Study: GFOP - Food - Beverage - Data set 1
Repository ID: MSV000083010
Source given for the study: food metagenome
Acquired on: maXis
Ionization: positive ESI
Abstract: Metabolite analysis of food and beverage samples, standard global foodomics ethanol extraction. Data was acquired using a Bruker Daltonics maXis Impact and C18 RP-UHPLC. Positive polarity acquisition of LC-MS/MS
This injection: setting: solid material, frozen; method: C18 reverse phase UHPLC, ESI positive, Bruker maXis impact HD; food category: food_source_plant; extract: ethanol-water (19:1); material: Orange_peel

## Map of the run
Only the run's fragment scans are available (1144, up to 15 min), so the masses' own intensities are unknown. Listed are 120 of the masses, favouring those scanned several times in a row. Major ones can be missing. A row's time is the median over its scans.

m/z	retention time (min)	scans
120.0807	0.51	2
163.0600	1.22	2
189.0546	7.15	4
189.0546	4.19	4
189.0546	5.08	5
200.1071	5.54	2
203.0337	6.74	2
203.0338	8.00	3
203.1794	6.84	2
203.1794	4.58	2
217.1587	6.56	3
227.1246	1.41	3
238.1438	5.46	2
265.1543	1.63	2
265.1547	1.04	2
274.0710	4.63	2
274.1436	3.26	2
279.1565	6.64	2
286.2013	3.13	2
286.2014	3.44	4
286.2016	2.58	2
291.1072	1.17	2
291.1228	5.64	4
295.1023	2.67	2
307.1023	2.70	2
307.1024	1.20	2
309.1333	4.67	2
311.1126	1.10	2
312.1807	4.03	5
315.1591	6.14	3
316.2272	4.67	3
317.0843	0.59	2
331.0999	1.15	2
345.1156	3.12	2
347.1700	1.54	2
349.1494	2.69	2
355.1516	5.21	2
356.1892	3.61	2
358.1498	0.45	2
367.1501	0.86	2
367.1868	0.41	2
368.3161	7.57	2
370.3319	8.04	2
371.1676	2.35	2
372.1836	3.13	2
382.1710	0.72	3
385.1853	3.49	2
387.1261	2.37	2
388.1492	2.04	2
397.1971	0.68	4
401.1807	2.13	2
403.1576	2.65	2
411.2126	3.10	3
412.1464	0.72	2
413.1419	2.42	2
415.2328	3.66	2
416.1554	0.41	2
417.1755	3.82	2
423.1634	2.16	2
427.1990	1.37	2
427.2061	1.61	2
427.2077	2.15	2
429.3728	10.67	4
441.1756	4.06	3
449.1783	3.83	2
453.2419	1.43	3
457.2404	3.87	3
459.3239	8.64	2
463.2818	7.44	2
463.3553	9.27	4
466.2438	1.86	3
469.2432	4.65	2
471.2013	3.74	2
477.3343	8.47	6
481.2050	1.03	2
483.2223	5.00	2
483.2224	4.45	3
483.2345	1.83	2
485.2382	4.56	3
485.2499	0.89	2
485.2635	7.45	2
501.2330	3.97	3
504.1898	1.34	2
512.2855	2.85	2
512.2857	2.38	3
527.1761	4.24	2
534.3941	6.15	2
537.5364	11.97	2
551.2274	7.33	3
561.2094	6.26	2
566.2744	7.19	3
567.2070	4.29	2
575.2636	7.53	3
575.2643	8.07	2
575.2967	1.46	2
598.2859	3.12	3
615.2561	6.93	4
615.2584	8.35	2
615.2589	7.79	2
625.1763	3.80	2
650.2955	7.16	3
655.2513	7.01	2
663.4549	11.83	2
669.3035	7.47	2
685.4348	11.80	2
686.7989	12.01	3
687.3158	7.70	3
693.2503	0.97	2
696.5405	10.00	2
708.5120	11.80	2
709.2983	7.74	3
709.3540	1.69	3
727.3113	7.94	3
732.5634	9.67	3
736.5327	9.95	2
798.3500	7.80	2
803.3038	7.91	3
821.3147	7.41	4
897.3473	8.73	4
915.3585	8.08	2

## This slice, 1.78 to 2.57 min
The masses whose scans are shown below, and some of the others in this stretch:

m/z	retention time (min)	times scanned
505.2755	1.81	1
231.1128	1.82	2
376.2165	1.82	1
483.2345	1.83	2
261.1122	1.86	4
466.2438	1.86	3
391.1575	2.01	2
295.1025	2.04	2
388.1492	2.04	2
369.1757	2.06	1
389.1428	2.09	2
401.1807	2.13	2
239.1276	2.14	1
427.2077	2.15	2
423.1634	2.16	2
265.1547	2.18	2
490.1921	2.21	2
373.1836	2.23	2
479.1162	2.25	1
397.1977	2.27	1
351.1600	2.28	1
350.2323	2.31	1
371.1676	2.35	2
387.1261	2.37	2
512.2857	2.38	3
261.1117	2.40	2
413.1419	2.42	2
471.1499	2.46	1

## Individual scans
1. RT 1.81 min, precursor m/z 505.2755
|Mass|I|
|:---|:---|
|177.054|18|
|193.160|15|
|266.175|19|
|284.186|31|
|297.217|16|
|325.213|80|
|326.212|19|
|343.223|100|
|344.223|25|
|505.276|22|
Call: Losses from the precursor: C6H10O5 to 343.223, C6H12O6 to 325.213.

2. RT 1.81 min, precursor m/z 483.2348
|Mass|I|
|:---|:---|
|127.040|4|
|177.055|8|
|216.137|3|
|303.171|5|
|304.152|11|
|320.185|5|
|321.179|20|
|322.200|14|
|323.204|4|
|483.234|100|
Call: Losses from the precursor: C6H12O6 to 303.171.

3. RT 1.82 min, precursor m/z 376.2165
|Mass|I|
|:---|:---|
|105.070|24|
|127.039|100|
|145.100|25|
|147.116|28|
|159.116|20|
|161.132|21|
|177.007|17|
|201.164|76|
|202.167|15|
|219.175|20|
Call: By mass alone: 161.132 C12H17+, 159.116 C12H15+, 147.116 C11H15+, 127.039 C6H7O3+, 105.070 C8H9+.

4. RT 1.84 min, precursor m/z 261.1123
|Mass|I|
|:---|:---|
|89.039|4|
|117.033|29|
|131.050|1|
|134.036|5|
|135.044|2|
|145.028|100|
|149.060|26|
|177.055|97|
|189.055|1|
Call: Composition C15H17O4+; not identified further. Confidence 1.00. Class: Cinnamic acids and derivatives.
Annotated peaks:
  89.039 C7H5+ loss of C8H12O4
  117.033 C8H5O+ loss of C7H12O3
  145.028 C9H5O2+ loss of C6H12O2
  149.060 C9H9O2+ loss of C6H8O2
  177.055 C10H9O3+ loss of C5H8O

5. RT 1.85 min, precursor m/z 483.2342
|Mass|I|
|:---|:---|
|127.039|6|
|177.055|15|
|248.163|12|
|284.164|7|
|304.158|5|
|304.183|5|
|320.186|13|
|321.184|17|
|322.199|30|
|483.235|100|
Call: By mass alone: 127.039 C6H7O3+.

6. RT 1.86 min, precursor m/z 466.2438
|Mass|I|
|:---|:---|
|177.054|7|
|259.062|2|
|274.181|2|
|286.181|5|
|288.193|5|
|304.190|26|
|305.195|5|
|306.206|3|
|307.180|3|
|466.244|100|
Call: Losses from the precursor: C6H10O5 to 304.190, C6H12O6 to 286.181.

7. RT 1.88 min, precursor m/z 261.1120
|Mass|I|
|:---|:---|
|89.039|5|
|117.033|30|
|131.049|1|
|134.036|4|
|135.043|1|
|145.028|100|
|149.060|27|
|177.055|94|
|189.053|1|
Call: Composition C15H17O4+; not identified further. Confidence 1.00. Class: Cinnamic acids and derivatives.
Annotated peaks:
  89.039 C7H5+ loss of C8H12O4
  117.033 C8H5O+ loss of C7H12O3
  145.028 C9H5O2+ loss of C6H12O2
  149.060 C9H9O2+ loss of C6H8O2
  177.055 C10H9O3+ loss of C5H8O

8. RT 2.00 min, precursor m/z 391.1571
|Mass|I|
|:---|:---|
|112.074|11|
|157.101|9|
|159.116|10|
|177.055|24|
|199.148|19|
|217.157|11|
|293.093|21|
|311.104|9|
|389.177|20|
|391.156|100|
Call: Composition C15H28NaO10+; not identified further. This ion alone may not settle the call.

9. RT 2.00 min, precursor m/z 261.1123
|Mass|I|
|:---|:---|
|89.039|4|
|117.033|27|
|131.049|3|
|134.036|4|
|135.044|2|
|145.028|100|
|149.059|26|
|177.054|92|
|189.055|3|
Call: Composition C15H17O4+; not identified further. Confidence 1.00. Class: Cinnamic acids and derivatives.
Annotated peaks:
  89.039 C7H5+ loss of C8H12O4
  117.033 C8H5O+ loss of C7H12O3
  145.028 C9H5O2+ loss of C6H12O2
  149.059 C9H9O2+ loss of C6H8O2
  177.054 C10H9O3+ loss of C5H8O

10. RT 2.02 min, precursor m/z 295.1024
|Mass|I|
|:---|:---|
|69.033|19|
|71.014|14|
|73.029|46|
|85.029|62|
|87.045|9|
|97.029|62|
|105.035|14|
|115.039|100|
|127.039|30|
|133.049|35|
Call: Composition C11H19O9+; not identified further. Confidence 1.00.
Annotated peaks:
  69.033 C4H5O+
  71.014 C3H3O2+
  73.029 C3H5O2+
  85.029 C4H5O2+
  87.045 C4H7O2+
  97.029 C5H5O2+ loss of C6H14O7
  115.039 C5H7O3+ loss of C6H12O6
  127.039 C6H7O3+ loss of C5H12O6
  133.049 C5H9O4+ loss of C6H10O5

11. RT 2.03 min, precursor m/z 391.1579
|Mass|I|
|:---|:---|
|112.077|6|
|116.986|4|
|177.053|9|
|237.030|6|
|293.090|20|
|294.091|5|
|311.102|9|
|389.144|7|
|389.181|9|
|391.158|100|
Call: Composition C15H28NaO10+; not identified further. This ion alone may not settle the call.

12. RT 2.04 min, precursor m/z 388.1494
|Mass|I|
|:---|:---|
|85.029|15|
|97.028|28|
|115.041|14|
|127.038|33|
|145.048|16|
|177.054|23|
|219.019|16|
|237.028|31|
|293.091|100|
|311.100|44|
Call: By mass alone: 97.028 C5H5O2+.

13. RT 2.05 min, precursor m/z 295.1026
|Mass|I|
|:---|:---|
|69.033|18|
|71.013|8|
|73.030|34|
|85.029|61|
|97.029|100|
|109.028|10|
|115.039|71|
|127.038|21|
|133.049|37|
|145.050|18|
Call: Composition C11H19O9+; not identified further. Confidence 1.00.
Annotated peaks:
  69.033 C4H5O+
  71.013 C3H3O2+
  85.029 C4H5O2+
  97.029 C5H5O2+ loss of C6H14O7
  109.028 C6H5O2+
  115.039 C5H7O3+ loss of C6H12O6
  127.038 C6H7O3+ loss of C5H12O6
  133.049 C5H9O4+ loss of C6H10O5
  145.050 C6H9O4+ loss of C5H10O5

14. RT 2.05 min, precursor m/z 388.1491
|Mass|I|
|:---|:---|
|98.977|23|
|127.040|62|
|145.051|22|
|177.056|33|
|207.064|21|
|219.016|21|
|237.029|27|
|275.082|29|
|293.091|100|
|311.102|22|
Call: By mass alone: 145.051 C7H5N4+.

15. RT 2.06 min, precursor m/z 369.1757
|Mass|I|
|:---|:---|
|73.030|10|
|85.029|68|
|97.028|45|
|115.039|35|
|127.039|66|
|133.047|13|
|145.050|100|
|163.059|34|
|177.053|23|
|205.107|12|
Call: Ion C15H29O10+, likely [M+H]+ of C15H28O10; structure open. Confidence 0.87.
Annotated peaks:
  85.029 C4H5O2+
  97.028 C5H5O2+
  115.039 C5H7O3+
  127.039 C6H7O3+
  145.050 C6H9O4+
  163.059 C6H11O5+
  205.107 C9H17O5+ loss of C6H12O5

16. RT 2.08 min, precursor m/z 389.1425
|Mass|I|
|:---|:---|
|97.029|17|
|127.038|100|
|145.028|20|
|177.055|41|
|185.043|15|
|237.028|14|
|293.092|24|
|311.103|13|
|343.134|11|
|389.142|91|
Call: By mass alone: 127.038 C6H7O3+.

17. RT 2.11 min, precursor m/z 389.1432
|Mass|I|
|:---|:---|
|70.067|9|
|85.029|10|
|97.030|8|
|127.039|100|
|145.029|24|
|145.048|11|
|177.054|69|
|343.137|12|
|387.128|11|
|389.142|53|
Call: Losses from the precursor: CH2O2 to 343.137. By mass alone: 127.039 C6H7O3+.

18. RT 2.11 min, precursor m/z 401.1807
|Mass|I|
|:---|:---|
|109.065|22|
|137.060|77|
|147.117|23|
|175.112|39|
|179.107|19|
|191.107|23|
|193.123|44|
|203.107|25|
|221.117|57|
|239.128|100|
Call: Ion C19H29O9+, likely [M+H]+ of C19H28O9; structure open. Confidence 0.78.
Annotated peaks:
  109.065 C7H9O+
  137.060 C8H9O2+
  147.117 C11H15+
  175.112 C12H15O+
  179.107 C11H15O2+
  191.107 C12H15O2+
  193.123 C12H17O2+
  203.107 C13H15O2+ loss of C6H14O7
  221.117 C13H17O3+ loss of C6H12O6
  239.128 C13H19O4+ loss of C6H10O5

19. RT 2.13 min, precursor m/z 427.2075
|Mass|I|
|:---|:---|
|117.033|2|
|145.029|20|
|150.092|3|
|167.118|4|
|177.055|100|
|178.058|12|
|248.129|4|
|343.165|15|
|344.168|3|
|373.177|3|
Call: Ion C20H31N2O8+, likely [M+H]+ of C20H30N2O8; structure open. Confidence 0.95. Class: Cinnamic acids and derivatives.
Annotated peaks:
  145.029 C9H5O2+
  167.118 C9H15N2O+
  177.055 C10H9O3+
  343.165 C19H23N2O4+
Chance of each structure for C20H30N2O8 [M+H]+:
  21% COc1cc(C=CC(=O)NCCCCNCC(=O)C(O)C(O)C(O)CO)ccc1O (in silico)
  79% other

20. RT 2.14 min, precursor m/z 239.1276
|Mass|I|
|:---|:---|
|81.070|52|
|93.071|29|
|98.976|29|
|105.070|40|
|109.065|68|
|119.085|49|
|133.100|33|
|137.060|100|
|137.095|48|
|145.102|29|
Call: Ion C13H19O4+, likely [M+H]+ of C13H18O4; structure open. Confidence 0.72.
Annotated peaks:
  81.070 C6H9+ loss of C7H10O4
  105.070 C8H9+ loss of C5H10O4
  109.065 C7H9O+ loss of C6H10O3
  119.085 C9H11+ loss of C4H8O4
  137.060 C8H9O2+ loss of C5H10O2
  145.102 C11H13+ loss of C2H6O4

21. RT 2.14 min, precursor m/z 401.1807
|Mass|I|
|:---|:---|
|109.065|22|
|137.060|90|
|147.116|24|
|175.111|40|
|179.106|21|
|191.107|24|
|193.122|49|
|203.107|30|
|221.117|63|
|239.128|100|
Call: Ion C19H29O9+, likely [M+H]+ of C19H28O9; structure open. Confidence 0.78.
Annotated peaks:
  109.065 C7H9O+
  137.060 C8H9O2+
  147.116 C11H15+
  175.111 C12H15O+
  179.106 C11H15O2+
  191.107 C12H15O2+
  193.122 C12H17O2+
  203.107 C13H15O2+ loss of C6H14O7
  221.117 C13H17O3+ loss of C6H12O6
  239.128 C13H19O4+ loss of C6H10O5

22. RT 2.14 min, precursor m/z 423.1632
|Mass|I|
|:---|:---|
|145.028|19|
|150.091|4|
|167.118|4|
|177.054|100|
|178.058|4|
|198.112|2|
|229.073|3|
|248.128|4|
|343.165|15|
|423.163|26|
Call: Elutes with scan 18, and together they fit one molecule, C19H28O9, as [M+H]+ there and [M+Na]+ here. That would make the ion C19H28NaO9+.
Annotated peaks:
  145.028 C9H5O2+
  177.054 C10H9O3+
  423.163 C19H28NaO9+ (precursor)

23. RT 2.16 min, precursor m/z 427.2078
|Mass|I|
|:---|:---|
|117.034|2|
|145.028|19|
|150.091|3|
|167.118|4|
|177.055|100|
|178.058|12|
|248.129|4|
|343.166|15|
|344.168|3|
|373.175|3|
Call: Ion C20H31N2O8+, likely [M+H]+ of C20H30N2O8; structure open. Confidence 0.95. Class: Cinnamic acids and derivatives.
Annotated peaks:
  145.028 C9H5O2+
  177.055 C10H9O3+
  248.129 C14H18NO3+ loss of C6H13NO5
  343.166 C19H23N2O4+
Chance of each structure for C20H30N2O8 [M+H]+:
  21% COc1cc(C=CC(=O)NCCCCNCC(=O)C(O)C(O)C(O)CO)ccc1O (in silico)
  79% other

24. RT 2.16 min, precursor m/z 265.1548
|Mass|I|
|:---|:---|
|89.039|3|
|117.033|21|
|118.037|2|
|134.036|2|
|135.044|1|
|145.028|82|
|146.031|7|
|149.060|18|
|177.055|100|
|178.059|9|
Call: [M+H]+, C14H20N2O3, COc1cc(C=CC(=O)NCCCCN)ccc1O, Feruloylputrescine [level 2]. Class: Phenylpropanoids and polyketides > Cinnamic acids and derivatives.
Annotated peaks:
  89.039 C7H5+ loss of C7H16N2O3
  117.033 C8H5O+ loss of C6H16N2O2
  135.044 C8H7O2+ loss of C6H14N2O
  145.028 C9H5O2+
  149.060 C9H9O2+ (*C=Cc1ccc(O)c(OC)c1)
  177.055 C10H9O3+ feruloyl acylium

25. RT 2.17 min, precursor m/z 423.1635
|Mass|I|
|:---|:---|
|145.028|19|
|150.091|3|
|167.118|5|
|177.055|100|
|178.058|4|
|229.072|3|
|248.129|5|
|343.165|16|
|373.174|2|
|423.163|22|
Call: Comes out with scan 18, and the two masses fit one molecule, C19H28O9, as [M+H]+ there and [M+Na]+ here. The ion is then C19H28NaO9+.
Annotated peaks:
  145.028 C9H5O2+
  177.055 C10H9O3+
  423.163 C19H28NaO9+ (precursor)

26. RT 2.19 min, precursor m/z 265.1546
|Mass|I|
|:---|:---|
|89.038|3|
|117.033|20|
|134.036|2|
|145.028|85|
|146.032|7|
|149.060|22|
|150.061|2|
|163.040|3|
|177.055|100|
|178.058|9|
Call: Feruloylputrescine, C14H20N2O3, [M+H]+, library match (level 2). SMILES COc1cc(C=CC(=O)NCCCCN)ccc1O No standard was run, so an isomer is possible. Class: Phenylpropanoids and polyketides > Cinnamic acids and derivatives.
Annotated peaks:
  89.038 C7H5+ loss of C7H16N2O3
  117.033 C8H5O+ loss of C6H16N2O2
  145.028 C9H5O2+
  149.060 C9H9O2+ (*C=Cc1ccc(O)c(OC)c1)
  177.055 C10H9O3+ feruloyl acylium

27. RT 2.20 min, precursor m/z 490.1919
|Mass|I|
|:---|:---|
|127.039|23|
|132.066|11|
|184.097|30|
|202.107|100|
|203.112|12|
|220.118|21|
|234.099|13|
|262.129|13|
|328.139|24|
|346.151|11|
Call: Ion C21H32NO12+, likely [M+H]+ of C21H31NO12; structure open. Confidence 0.77.
Annotated peaks:
  127.039 C6H7O3+
  184.097 C9H14NO3+
  202.107 C9H16NO4+
  220.118 C9H18NO5+
  262.129 C11H20NO6+
  328.139 C15H22NO7+ loss of C6H10O5
Chance of each structure for C21H31NO12 [M+H]+:
  10% Cc1occc(=O)c1OC1OC(COC(=O)CCNC(=O)C(O)C(C)(C)CO)C(O)C(O)C1O (in silico)
  90% other

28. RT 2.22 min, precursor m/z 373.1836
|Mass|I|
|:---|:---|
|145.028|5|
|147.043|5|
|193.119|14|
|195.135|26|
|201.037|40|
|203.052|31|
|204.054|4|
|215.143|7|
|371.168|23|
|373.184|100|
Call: Ion C16H30NaO8+, likely [M+Na]+ of C16H30O8; structure open. Confidence 0.95. Class: Fatty Acyls.
Annotated peaks:
  145.028 C9H5O2+
  193.119 C10H18NaO2+ loss of C6H12O6
  195.135 C10H20NaO2+ loss of C6H10O6
  201.037 C6H10NaO6+ loss of C10H20O2
  203.052 C6H12NaO6+ loss of C10H18O2
  215.143 C15H19O+
  373.184 C16H30NaO8+ (precursor)

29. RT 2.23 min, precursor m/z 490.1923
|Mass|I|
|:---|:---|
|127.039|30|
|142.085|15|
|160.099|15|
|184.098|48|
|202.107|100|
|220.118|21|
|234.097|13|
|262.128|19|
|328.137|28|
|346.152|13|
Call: Ion C21H32NO12+, likely [M+H]+ of C21H31NO12; structure open. Confidence 0.76.
Annotated peaks:
  127.039 C6H7O3+
  202.107 C9H16NO4+
  220.118 C9H18NO5+
  234.097 C9H16NO6+
  262.128 C11H20NO6+
Chance of each structure for C21H31NO12 [M+H]+:
  10% Cc1occc(=O)c1OC1OC(COC(=O)CCNC(=O)C(O)C(C)(C)CO)C(O)C(O)C1O (in silico)
  90% other

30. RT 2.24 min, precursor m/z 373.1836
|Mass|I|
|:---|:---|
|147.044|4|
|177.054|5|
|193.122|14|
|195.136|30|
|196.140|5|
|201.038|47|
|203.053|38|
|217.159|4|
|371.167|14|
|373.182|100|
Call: Ion C16H30NaO8+, likely [M+Na]+ of C16H30O8; structure open. Confidence 0.95. Class: Fatty Acyls.
Annotated peaks:
  147.044 C9H7O2+
  177.054 C10H9O3+
  193.122 C12H17O2+
  195.136 C10H20NaO2+ loss of C6H10O6
  201.038 C6H10NaO6+ loss of C10H20O2
  203.053 C6H12NaO6+ loss of C10H18O2
  217.159 C15H21O+
  373.182 C16H30NaO8+ (precursor)

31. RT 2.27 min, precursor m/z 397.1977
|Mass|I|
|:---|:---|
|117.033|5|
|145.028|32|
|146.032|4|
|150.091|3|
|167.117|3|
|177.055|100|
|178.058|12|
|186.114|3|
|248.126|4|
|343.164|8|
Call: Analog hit: Feruloylputrescine | COc1cc(C=CC(=O)NCCCCN)ccc1O | [M+H]+ | delta +132.0423 | +C5H8O4. (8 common, 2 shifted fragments) So [M+H]+ of C19H28N2O7. The formula is firmer than the structure.
Annotated peaks:
  117.033 C8H5O+
  145.028 C9H5O2+
  177.055 C10H9O3+

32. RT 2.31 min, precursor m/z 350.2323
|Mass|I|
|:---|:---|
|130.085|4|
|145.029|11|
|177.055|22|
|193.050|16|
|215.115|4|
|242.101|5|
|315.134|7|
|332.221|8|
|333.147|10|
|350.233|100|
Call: Composition C20H32NO4+; not identified further. Confidence 0.96.
Annotated peaks:
  130.085 C6H12NO2+
  145.029 C9H5O2+
  177.055 C10H9O3+ loss of C10H23NO
  193.050 C10H9O4+ loss of C10H23N
  332.221 C20H30NO3+ loss of H2O
  350.233 C20H32NO4+ (precursor)

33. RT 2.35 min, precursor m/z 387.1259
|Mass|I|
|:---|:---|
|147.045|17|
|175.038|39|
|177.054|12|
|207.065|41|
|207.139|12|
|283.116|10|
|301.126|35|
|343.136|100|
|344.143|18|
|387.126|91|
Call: Losses from the precursor: CO2 to 343.136, C3H2O3 to 301.126.

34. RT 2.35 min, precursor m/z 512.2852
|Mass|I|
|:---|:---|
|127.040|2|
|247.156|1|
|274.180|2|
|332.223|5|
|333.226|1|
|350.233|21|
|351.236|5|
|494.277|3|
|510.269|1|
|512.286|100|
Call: Ion C26H42NO9+, likely [M+H]+ of C26H41NO9; structure open. Confidence 0.79.
Annotated peaks:
  274.180 C17H24NO2+
  332.223 C20H30NO3+ loss of C6H12O6
  350.233 C20H32NO4+ loss of C6H10O5
  512.286 C26H42NO9+ (precursor)

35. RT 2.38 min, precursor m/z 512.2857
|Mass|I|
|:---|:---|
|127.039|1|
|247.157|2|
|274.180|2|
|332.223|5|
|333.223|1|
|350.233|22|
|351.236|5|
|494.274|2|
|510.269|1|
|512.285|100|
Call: Ion C26H42NO9+, likely [M+H]+ of C26H41NO9; structure open. Confidence 0.80.
Annotated peaks:
  127.039 C6H7O3+
  274.180 C17H24NO2+
  332.223 C20H30NO3+ loss of C6H12O6
  350.233 C20H32NO4+ loss of C6H10O5
  494.274 C26H40NO8+ loss of H2O
  512.285 C26H42NO9+ (precursor)

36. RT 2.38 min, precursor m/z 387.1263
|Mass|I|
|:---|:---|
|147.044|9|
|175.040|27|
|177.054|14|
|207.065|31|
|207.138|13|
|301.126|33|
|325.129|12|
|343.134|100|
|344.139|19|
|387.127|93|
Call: Losses from the precursor: C3H2O3 to 301.126.

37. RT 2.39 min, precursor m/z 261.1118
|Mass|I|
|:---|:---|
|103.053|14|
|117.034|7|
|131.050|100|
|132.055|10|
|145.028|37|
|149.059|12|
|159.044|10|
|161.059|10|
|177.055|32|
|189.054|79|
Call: Ion C15H17O4+, likely [M+H]+ of C15H16O4; structure open. Confidence 0.70. Class: Coumarins and derivatives.
Annotated peaks:
  103.053 C8H7+ loss of C7H10O4
  117.034 C8H5O+ loss of C7H12O3
  131.050 C9H7O+ loss of C6H10O3
  145.028 C9H5O2+ loss of C6H12O2
  149.059 C9H9O2+ loss of C6H8O2
  159.044 C10H7O2+ loss of C5H10O2
  161.059 C10H9O2+ loss of C5H8O2
  177.055 C10H9O3+ loss of C5H8O
  189.054 C11H9O3+ loss of C4H8O
Chance of each structure:
  13% Meranzin, COc1ccc2ccc(=O)oc2c1CC(O)C(C)(C)O as [M+H-H2O]+
  9% Isomeranzin, COc1ccc2ccc(=O)oc2c1CC(=O)C(C)C as [M+H]+
  8% Meranzin, COc1ccc2ccc(=O)oc2c1CC1OC1(C)C as [M+H]+
  70% other

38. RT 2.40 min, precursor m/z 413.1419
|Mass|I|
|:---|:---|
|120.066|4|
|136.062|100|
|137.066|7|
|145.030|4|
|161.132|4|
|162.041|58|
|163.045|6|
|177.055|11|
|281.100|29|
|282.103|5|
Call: [M+H]+ of C15H20N6O8. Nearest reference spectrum N6-Threonylcarbamoyladenosine, CC(O)C(NC(=O)Nc1ncnc2c1ncn2C1OC(CO)C(O)C1O)C(=O)O; the fit is partial, so an isomer is as likely. Class: Purine nucleosides.
Annotated peaks:
  120.066 C4H10NO3+
  136.062 C5H6N5+
  162.041 C6H4N5O+
  281.100 C10H13N6O4+ loss of C5H8O4

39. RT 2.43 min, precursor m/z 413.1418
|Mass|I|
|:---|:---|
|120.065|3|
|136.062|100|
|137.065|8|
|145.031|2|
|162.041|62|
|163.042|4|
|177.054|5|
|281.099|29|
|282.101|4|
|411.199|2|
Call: Neutral formula C15H20N6O8 ([M+H]+); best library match N6-Threonylcarbamoyladenosine, SMILES CC(O)C(NC(=O)Nc1ncnc2c1ncn2C1OC(CO)C(O)C1O)C(=O)O. Compound class: Nucleosides, nucleotides, and analogues / Purine nucleosides.
Annotated peaks:
  120.065 C4H10NO3+ (*NC(C(=O)O)C(C)O)
  136.062 C5H6N5+ protonated adenine
  162.041 C6H4N5O+
  281.099 C10H13N6O4+ (*n1cnc2c(NC(=O)NC(C(=O)O)C(C)O)ncnc21)

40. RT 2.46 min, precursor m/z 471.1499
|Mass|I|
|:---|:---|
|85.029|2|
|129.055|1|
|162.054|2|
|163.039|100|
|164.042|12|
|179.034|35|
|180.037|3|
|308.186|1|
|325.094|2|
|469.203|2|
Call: Composition C21H27O12+; not identified further. Confidence 0.98.
Annotated peaks:
  163.039 C9H7O3+
  179.034 C9H7O4+

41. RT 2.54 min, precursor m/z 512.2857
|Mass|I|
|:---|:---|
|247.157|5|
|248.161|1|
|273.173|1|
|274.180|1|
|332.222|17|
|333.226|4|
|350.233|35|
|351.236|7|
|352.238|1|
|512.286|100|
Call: Ion C26H42NO9+, likely [M+H]+ of C26H41NO9; structure open. Confidence 0.80.
Annotated peaks:
  247.157 C15H21NO2+•
  332.222 C20H30NO3+ loss of C6H12O6
  350.233 C20H32NO4+ loss of C6H10O5
  512.286 C26H42NO9+ (precursor)

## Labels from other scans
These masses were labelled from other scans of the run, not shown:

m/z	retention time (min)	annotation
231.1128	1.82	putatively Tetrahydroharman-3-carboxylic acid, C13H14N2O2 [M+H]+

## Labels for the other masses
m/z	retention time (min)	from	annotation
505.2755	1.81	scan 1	unknown
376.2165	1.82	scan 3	unknown
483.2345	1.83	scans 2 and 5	unknown
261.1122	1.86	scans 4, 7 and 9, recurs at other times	C15H17O4+ (perhaps background, or a peak's tail)
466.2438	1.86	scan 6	unknown
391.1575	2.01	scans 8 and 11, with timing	probably [M+Na]+ of the molecule that gives 369.1757 (C15H28O10)
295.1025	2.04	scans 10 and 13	C11H19O9+
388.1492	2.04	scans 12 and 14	unknown
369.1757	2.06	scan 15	probably C15H28O10 [M+H]+
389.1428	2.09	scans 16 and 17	unknown
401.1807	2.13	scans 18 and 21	probably C19H28O9 [M+H]+
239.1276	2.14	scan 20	probably C13H18O4 [M+H]+
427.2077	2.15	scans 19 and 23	probably C20H30N2O8 [M+H]+
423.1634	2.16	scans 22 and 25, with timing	probably [M+Na]+ of the molecule that gives 401.1807 (C19H28O9)
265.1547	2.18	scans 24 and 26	putatively Feruloylputrescine, C14H20N2O3 [M+H]+
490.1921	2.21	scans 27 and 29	probably C21H31NO12 [M+H]+
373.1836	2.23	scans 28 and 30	probably C16H30O8 [M+Na]+
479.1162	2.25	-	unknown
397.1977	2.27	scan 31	probably C19H28N2O7 [M+H]+
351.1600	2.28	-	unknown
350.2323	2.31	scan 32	C20H32NO4+
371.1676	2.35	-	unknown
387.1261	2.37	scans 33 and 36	unknown
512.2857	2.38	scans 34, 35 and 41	probably C26H41NO9 [M+H]+
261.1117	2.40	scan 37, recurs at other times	probably C15H16O4 [M+H]+ (perhaps background, or a peak's tail)
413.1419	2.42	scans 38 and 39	putatively N6-Threonylcarbamoyladenosine, C15H20N6O8 [M+H]+
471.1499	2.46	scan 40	C21H27O12+

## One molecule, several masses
- At 2.06 min, 2 masses probably come from one molecule, C15H28O10: 369.1757 [M+H]+ and 391.1575 [M+Na]+.
- At 2.13 min, 2 masses probably come from one molecule, C19H28O9: 401.1807 [M+H]+ and 423.1634 [M+Na]+.